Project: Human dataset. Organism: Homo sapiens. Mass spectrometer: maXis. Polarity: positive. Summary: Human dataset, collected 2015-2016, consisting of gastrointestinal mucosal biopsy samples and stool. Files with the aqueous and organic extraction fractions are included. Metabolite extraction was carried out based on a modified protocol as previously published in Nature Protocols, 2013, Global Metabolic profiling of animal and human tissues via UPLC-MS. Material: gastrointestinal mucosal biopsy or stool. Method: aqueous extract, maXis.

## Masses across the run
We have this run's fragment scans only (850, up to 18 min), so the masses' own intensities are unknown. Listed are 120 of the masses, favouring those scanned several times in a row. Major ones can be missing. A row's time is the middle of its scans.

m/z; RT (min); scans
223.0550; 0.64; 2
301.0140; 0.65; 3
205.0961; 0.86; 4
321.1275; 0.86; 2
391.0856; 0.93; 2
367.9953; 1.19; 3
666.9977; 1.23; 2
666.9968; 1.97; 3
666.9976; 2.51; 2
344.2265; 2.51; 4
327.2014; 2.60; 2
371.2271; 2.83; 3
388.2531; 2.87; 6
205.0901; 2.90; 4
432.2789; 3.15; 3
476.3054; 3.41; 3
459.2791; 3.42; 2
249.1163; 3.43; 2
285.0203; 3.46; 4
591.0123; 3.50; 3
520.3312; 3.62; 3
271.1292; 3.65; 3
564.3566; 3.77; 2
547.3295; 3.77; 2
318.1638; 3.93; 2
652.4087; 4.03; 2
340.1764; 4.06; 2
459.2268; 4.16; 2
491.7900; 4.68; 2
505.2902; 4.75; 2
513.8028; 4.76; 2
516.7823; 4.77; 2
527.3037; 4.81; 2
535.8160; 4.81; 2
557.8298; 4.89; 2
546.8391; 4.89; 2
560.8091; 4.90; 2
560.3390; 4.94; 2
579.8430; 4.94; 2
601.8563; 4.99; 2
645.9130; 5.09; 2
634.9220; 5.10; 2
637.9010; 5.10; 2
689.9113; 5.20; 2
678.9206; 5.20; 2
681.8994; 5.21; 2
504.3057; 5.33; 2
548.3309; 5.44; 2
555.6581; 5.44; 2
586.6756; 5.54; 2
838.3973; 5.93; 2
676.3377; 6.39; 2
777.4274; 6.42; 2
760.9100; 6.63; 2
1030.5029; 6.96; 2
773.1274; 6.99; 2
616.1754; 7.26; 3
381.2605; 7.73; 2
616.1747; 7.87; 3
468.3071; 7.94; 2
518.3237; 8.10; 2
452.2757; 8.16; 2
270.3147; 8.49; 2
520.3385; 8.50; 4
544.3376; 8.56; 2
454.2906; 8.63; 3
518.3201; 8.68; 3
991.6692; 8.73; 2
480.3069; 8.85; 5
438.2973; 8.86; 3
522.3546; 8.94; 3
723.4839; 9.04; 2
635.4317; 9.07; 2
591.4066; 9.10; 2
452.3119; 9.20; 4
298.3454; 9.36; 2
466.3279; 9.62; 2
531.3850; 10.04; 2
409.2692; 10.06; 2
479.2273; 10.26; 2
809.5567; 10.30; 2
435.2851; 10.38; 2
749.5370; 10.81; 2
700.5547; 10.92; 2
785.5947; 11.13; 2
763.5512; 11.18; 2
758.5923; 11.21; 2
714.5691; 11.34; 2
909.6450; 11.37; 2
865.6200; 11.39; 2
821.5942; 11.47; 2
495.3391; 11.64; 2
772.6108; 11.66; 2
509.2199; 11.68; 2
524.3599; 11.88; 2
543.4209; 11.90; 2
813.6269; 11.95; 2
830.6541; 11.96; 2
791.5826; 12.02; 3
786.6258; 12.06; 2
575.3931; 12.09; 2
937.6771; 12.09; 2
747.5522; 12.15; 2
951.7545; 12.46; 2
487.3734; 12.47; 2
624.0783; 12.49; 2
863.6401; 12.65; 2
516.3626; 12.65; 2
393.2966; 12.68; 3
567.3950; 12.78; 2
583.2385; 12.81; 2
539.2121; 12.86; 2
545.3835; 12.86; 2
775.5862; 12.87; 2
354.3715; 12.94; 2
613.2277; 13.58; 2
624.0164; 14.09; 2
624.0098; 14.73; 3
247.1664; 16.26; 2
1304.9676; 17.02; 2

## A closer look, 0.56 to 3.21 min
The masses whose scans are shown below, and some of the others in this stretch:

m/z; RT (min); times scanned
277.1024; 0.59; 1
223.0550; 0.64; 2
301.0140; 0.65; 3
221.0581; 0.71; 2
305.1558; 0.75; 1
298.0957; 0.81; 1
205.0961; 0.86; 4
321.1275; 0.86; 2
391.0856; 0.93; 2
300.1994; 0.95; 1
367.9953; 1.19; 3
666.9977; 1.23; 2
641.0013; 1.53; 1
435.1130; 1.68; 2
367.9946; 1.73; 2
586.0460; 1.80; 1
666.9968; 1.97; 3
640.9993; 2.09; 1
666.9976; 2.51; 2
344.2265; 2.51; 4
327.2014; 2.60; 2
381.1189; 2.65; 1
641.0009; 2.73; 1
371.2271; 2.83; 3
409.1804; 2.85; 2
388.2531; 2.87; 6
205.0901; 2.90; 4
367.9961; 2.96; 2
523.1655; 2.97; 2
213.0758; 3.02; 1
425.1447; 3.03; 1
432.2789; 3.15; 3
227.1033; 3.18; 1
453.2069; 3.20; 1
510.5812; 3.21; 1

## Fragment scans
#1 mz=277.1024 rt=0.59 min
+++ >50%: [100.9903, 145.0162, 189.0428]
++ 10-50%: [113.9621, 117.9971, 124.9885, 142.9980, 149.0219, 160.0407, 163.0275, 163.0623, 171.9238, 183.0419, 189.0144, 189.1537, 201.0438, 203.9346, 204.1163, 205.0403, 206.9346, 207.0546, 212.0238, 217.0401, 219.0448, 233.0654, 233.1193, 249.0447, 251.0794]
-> Low-mass fragments fit 142.9980 C5H3O5+.

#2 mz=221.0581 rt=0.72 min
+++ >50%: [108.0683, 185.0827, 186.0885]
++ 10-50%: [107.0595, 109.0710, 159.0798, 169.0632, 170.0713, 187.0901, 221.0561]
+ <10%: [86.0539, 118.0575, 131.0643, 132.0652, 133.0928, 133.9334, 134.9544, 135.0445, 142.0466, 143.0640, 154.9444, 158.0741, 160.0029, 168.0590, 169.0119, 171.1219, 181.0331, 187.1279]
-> Ion C10H10ClN4+, likely [M+H]+ of C10H9ClN4; structure open. Confidence 0.77.
Assigned peaks: 221.0561 = C10H10ClN4+ (precursor); 185.0827 = C10H9N4+; 170.0713 = C10H8N3+; 107.0595 = C6H7N2+
Ranked candidates for C10H9ClN4 [M+H]+: 4-N-(6-chloropyridazin-3-yl)benzene-1,4-diamine, Nc1ccc(Nc2ccc(Cl)nn2)cc1 0.22; other 0.78

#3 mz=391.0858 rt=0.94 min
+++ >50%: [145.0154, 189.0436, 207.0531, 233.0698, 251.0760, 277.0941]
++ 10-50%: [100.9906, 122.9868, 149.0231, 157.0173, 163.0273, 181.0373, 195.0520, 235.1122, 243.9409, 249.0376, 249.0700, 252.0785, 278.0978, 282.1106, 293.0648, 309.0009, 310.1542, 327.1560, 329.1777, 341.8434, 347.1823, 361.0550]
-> Formula candidates: C14H20N2O9P+, score 0.09.

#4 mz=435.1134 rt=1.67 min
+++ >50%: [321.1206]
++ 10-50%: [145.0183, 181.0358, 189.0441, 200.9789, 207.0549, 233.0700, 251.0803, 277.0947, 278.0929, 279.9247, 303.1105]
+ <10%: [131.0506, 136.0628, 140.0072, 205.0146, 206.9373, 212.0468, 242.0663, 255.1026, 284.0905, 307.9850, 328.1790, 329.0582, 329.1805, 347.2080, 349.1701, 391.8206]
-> Formula candidates: C18H19N4O9+, score 0.14.

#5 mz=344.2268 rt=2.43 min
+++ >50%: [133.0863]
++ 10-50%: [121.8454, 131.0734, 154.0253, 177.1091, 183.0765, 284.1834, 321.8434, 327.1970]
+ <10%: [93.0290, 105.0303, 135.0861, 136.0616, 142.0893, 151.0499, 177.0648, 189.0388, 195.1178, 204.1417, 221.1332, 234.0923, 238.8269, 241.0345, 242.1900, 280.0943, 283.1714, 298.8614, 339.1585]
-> [M+NH4]+ of C14H30O8; best candidate, uncertain: heptaethylene glycol, OCCOCCOCCOCCOCCOCCOCCO.

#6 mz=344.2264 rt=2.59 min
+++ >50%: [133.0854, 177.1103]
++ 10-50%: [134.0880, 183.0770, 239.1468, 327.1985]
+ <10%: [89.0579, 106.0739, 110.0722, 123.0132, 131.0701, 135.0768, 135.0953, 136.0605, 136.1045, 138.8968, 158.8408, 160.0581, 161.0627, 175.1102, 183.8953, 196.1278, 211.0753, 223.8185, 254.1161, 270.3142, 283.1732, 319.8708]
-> [M+NH4]+ of C14H30O8; best candidate, uncertain: heptaethylene glycol, OCCOCCOCCOCCOCCOCCOCCO. Confidence 0.56.
Assigned peaks: 327.1985 = C14H31O8+; 283.1732 = C12H27O7+; 239.1468 = C10H23O6+; 177.1103 = C8H17O4+; 175.1102 = C12H15O+; 133.0854 = C6H13O3+; 131.0701 = C6H11O3+
Ranked candidates for C14H30O8 [M+NH4]+: heptaethylene glycol, OCCOCCOCCOCCOCCOCCOCCO 0.56; other 0.44

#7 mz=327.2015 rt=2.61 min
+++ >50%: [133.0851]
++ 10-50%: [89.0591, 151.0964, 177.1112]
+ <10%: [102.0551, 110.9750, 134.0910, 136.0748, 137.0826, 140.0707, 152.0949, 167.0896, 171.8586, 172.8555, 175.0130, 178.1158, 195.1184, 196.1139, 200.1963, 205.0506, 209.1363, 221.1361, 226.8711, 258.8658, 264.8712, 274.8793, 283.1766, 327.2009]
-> [M+H]+ of C14H30O8; best candidate, uncertain: heptaethylene glycol, OCCOCCOCCOCCOCCOCCOCCO. Confidence 0.56. Likely class: Organooxygen compounds.
Assigned peaks: 327.2009 = C14H31O8+ (precursor); 283.1766 = C12H27O7+; 221.1361 = C10H21O5+; 209.1363 = C9H21O5+; 177.1112 = C8H17O4+; 167.0896 = C6H15O5+; 151.0964 = C6H15O4+; 133.0851 = C6H13O3+; 89.0591 = C4H9O2+
Ranked candidates for C14H30O8 [M+H]+: heptaethylene glycol, OCCOCCOCCOCCOCCOCCOCCO 0.56; other 0.44

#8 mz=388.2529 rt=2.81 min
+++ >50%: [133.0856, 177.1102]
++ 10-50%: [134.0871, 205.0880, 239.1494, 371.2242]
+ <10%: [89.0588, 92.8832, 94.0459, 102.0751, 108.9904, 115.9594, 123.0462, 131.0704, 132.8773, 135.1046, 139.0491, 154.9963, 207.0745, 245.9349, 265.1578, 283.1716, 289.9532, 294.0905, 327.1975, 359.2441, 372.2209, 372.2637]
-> [M+NH4]+ of C16H34O9, probably Octaethylene glycol, OCCOCCOCCOCCOCCOCCOCCOCCO. Confidence 0.85. Likely class: Organooxygen compounds.
Assigned peaks: 372.2209 = C15H34NO9+; 371.2242 = C16H35O9+; 239.1494 = C10H23O6+ (piece *OCCOCCOCCOCCOCCO); 177.1102 = C8H17O4+ (piece *CCOCCOCCOCCO); 133.0856 = C6H13O3+ (piece *CCOCCOCCO); 131.0704 = C6H11O3+; 89.0588 = C4H9O2+ (piece *CCOCCO)
Ranked candidates for C16H34O9 [M+NH4]+: Octaethylene glycol, OCCOCCOCCOCCOCCOCCOCCOCCO 0.85; other 0.15

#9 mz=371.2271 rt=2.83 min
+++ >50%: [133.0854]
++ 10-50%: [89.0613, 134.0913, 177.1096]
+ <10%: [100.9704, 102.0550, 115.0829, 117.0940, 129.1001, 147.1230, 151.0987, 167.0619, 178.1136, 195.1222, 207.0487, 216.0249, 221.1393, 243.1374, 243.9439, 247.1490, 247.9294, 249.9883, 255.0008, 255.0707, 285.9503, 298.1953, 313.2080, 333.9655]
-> Elutes with scan 8, and together they fit one molecule, C16H34O9, as [M+NH4]+ there and [M+H]+ here. The ion is then C16H35O9+.
Assigned peaks: 221.1393 = C10H21O5+; 195.1222 = C8H19O5+; 133.0854 = C6H13O3+

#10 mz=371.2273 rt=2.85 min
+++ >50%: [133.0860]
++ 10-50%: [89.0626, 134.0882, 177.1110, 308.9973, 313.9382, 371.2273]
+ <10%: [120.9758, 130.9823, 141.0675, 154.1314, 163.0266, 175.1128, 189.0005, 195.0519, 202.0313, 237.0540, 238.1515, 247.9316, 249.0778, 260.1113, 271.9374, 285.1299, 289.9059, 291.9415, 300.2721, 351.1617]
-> Comes out with scan 8, and the two masses fit one molecule, C16H34O9, as [M+NH4]+ there and [M+H]+ here. The ion is then C16H35O9+.
Assigned peaks: 371.2273 = C16H35O9+ (precursor); 177.1110 = C8H17O4+; 133.0860 = C6H13O3+

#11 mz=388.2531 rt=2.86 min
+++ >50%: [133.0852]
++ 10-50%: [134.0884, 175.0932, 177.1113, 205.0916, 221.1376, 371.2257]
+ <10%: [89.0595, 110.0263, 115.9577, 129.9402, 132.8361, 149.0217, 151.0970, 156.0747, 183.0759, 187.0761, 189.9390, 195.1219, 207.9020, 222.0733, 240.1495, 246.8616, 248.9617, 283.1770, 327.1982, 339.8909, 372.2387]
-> [M+NH4]+ of C16H34O9, probably Octaethylene glycol, OCCOCCOCCOCCOCCOCCOCCOCCO. Confidence 0.87. Likely class: Organooxygen compounds.
Assigned peaks: 371.2257 = C16H35O9+; 327.1982 = C14H31O8+ (piece *OCCOCCOCCOCCOCCOCCOCCO); 195.1219 = C8H19O5+ (piece *OCCOCCOCCOCCO); 177.1113 = C8H17O4+ (piece *CCOCCOCCOCCO); 133.0852 = C6H13O3+ (piece *CCOCCOCCO)
Ranked candidates for C16H34O9 [M+NH4]+: Octaethylene glycol, OCCOCCOCCOCCOCCOCCOCCOCCO 0.87; other 0.13

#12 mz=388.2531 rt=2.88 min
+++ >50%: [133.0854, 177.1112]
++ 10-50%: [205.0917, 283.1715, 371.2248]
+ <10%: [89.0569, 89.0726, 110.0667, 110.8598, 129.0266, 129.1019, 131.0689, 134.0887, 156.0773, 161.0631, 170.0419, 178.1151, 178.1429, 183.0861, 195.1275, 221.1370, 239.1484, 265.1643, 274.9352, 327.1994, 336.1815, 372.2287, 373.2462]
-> [M+NH4]+ of C16H34O9, probably Octaethylene glycol, OCCOCCOCCOCCOCCOCCOCCOCCO. Confidence 0.87. Likely class: Organooxygen compounds.
Assigned peaks: 371.2248 = C16H35O9+; 327.1994 = C14H31O8+ (piece *OCCOCCOCCOCCOCCOCCOCCO); 239.1484 = C10H23O6+ (piece *OCCOCCOCCOCCOCCO); 177.1112 = C8H17O4+ (piece *CCOCCOCCOCCO); 133.0854 = C6H13O3+ (piece *CCOCCOCCO); 131.0689 = C6H11O3+
Ranked candidates for C16H34O9 [M+NH4]+: Octaethylene glycol, OCCOCCOCCOCCOCCOCCOCCOCCO 0.87; other 0.13

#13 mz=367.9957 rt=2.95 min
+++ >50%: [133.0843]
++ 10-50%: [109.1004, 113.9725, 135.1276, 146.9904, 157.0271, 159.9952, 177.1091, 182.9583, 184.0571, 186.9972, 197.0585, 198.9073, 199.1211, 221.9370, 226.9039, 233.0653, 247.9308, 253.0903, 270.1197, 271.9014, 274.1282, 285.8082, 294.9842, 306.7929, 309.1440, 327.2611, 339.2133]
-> Neutral losses: C6H10O4 to 221.9370.

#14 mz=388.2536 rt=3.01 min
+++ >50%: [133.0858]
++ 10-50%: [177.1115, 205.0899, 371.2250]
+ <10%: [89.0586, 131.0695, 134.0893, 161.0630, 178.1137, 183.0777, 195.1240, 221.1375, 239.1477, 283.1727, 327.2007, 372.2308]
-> [M+NH4]+ of C16H34O9, probably Octaethylene glycol, OCCOCCOCCOCCOCCOCCOCCOCCO. Confidence 0.89. Likely class: Organooxygen compounds.
Assigned peaks: 371.2250 = C16H35O9+; 327.2007 = C14H31O8+ (piece *OCCOCCOCCOCCOCCOCCOCCO); 283.1727 = C12H27O7+ (piece *OCCOCCOCCOCCOCCOCCO); 239.1477 = C10H23O6+ (piece *OCCOCCOCCOCCOCCO); 177.1115 = C8H17O4+ (piece *CCOCCOCCOCCO); 133.0858 = C6H13O3+ (piece *CCOCCOCCO)
Ranked candidates for C16H34O9 [M+NH4]+: Octaethylene glycol, OCCOCCOCCOCCOCCOCCOCCOCCO 0.89; other 0.11

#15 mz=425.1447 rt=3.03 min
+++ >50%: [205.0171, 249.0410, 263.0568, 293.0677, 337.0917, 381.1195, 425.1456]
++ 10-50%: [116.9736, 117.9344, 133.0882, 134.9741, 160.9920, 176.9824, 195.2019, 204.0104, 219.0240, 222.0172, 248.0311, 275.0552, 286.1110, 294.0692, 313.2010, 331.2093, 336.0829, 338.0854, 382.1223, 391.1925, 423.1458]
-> Reads as iron adduct ion (FeC17H32NO6Na+). Confidence 0.68.

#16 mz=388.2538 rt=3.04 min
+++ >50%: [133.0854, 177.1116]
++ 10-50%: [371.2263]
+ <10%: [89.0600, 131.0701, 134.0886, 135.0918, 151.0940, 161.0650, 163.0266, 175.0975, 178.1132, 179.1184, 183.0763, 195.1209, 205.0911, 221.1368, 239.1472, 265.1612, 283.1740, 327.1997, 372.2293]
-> [M+NH4]+ of C16H34O9, probably Octaethylene glycol, OCCOCCOCCOCCOCCOCCOCCOCCO. Confidence 0.88. Likely class: Organooxygen compounds.
Assigned peaks: 371.2263 = C16H35O9+; 327.1997 = C14H31O8+ (piece *OCCOCCOCCOCCOCCOCCOCCO); 283.1740 = C12H27O7+ (piece *OCCOCCOCCOCCOCCOCCO); 239.1472 = C10H23O6+ (piece *OCCOCCOCCOCCOCCO); 177.1116 = C8H17O4+ (piece *CCOCCOCCOCCO); 175.0975 = C8H15O4+; 133.0854 = C6H13O3+ (piece *CCOCCOCCO); 131.0701 = C6H11O3+; 89.0600 = C4H9O2+ (piece *CCOCCO)
Ranked candidates for C16H34O9 [M+NH4]+: Octaethylene glycol, OCCOCCOCCOCCOCCOCCOCCOCCO 0.88; other 0.12

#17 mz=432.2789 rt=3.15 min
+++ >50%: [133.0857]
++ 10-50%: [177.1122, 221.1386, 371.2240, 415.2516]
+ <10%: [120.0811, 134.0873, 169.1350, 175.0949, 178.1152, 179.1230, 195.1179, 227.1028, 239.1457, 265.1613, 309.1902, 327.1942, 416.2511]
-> [M+NH4]+ of C18H38O10, probably Nonaethylene glycol, OCCOCCOCCOCCOCCOCCOCCOCCOCCO. Confidence 0.76. Likely class: Organooxygen compounds.
Assigned peaks: 415.2516 = C18H39O10+; 371.2240 = C16H35O9+ (piece *OCCOCCOCCOCCOCCOCCOCCOCCO); 221.1386 = C10H21O5+ (piece *CCOCCOCCOCCOCCO); 177.1122 = C8H17O4+ (piece *CCOCCOCCOCCO); 133.0857 = C6H13O3+ (piece *CCOCCOCCO)
Ranked candidates for C18H38O10 [M+NH4]+: Nonaethylene glycol, OCCOCCOCCOCCOCCOCCOCCOCCOCCO 0.76; other 0.24

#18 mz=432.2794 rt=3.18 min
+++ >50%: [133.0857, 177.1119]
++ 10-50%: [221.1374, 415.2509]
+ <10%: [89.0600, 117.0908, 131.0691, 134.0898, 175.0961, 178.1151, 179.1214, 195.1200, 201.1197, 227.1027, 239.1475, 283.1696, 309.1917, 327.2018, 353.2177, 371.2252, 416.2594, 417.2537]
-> [M+NH4]+ of C18H38O10, probably Nonaethylene glycol, OCCOCCOCCOCCOCCOCCOCCOCCOCCO. Confidence 0.76. Likely class: Organooxygen compounds.
Assigned peaks: 415.2509 = C18H39O10+; 371.2252 = C16H35O9+ (piece *OCCOCCOCCOCCOCCOCCOCCOCCO); 327.2018 = C14H31O8+ (piece *OCCOCCOCCOCCOCCOCCOCCO); 239.1475 = C10H23O6+ (piece *OCCOCCOCCOCCOCCO); 221.1374 = C10H21O5+ (piece *CCOCCOCCOCCOCCO); 177.1119 = C8H17O4+ (piece *CCOCCOCCOCCO); 175.0961 = C8H15O4+; 133.0857 = C6H13O3+ (piece *CCOCCOCCO); 131.0691 = C6H11O3+; 89.0600 = C4H9O2+ (piece *CCOCCO)
Ranked candidates for C18H38O10 [M+NH4]+: Nonaethylene glycol, OCCOCCOCCOCCOCCOCCOCCOCCOCCO 0.76; other 0.24

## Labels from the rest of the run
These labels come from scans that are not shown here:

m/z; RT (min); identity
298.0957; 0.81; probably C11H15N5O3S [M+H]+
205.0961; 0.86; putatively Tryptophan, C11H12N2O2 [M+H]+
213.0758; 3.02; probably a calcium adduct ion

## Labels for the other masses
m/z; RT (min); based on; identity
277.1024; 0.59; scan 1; not assigned
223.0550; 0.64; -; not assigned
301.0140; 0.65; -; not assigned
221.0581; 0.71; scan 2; probably C10H9ClN4 [M+H]+
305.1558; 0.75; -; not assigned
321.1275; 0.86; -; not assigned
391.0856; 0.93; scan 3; not assigned
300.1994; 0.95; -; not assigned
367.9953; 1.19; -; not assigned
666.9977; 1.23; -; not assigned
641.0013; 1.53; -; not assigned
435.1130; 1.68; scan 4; not assigned
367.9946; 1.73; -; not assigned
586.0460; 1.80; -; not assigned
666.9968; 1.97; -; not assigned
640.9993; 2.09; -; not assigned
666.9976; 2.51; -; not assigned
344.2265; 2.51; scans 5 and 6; tentatively heptaethylene glycol, C14H30O8 [M+NH4]+, usually a lab contaminant
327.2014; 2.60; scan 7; tentatively heptaethylene glycol, C14H30O8 [M+H]+, usually a lab contaminant
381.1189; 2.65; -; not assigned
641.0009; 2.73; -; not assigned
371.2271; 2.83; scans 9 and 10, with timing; probably [M+H]+ of the molecule that gives 388.2531 (likely Octaethylene glycol), usually a lab contaminant
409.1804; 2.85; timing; probably [M+K]+ of the molecule that gives 388.2531 (likely Octaethylene glycol), usually a lab contaminant
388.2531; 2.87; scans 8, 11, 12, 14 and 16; likely Octaethylene glycol, C16H34O9 [M+NH4]+, usually a lab contaminant
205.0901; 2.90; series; probably an ethoxylated polymer, one of a series with steps of C2H4O
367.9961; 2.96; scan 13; not assigned
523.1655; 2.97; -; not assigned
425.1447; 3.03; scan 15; probably an iron adduct ion
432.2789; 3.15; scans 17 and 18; likely Nonaethylene glycol, C18H38O10 [M+NH4]+, usually a lab contaminant
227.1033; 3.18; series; probably an ethoxylated polymer, one of a series with steps of C2H4O
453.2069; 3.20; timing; probably [M+K]+ of the molecule that gives 432.2789 (likely Nonaethylene glycol), usually a lab contaminant
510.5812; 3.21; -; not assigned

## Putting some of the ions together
- At 2.87 min, 3 masses probably come from one molecule, likely Octaethylene glycol (C16H34O9), usually a lab contaminant: 388.2531 [M+NH4]+, 371.2271 [M+H]+ and 409.1804 [M+K]+.
- At 3.15 min, 2 masses probably come from one molecule, likely Nonaethylene glycol (C18H38O10), usually a lab contaminant: 432.2789 [M+NH4]+ and 453.2069 [M+K]+.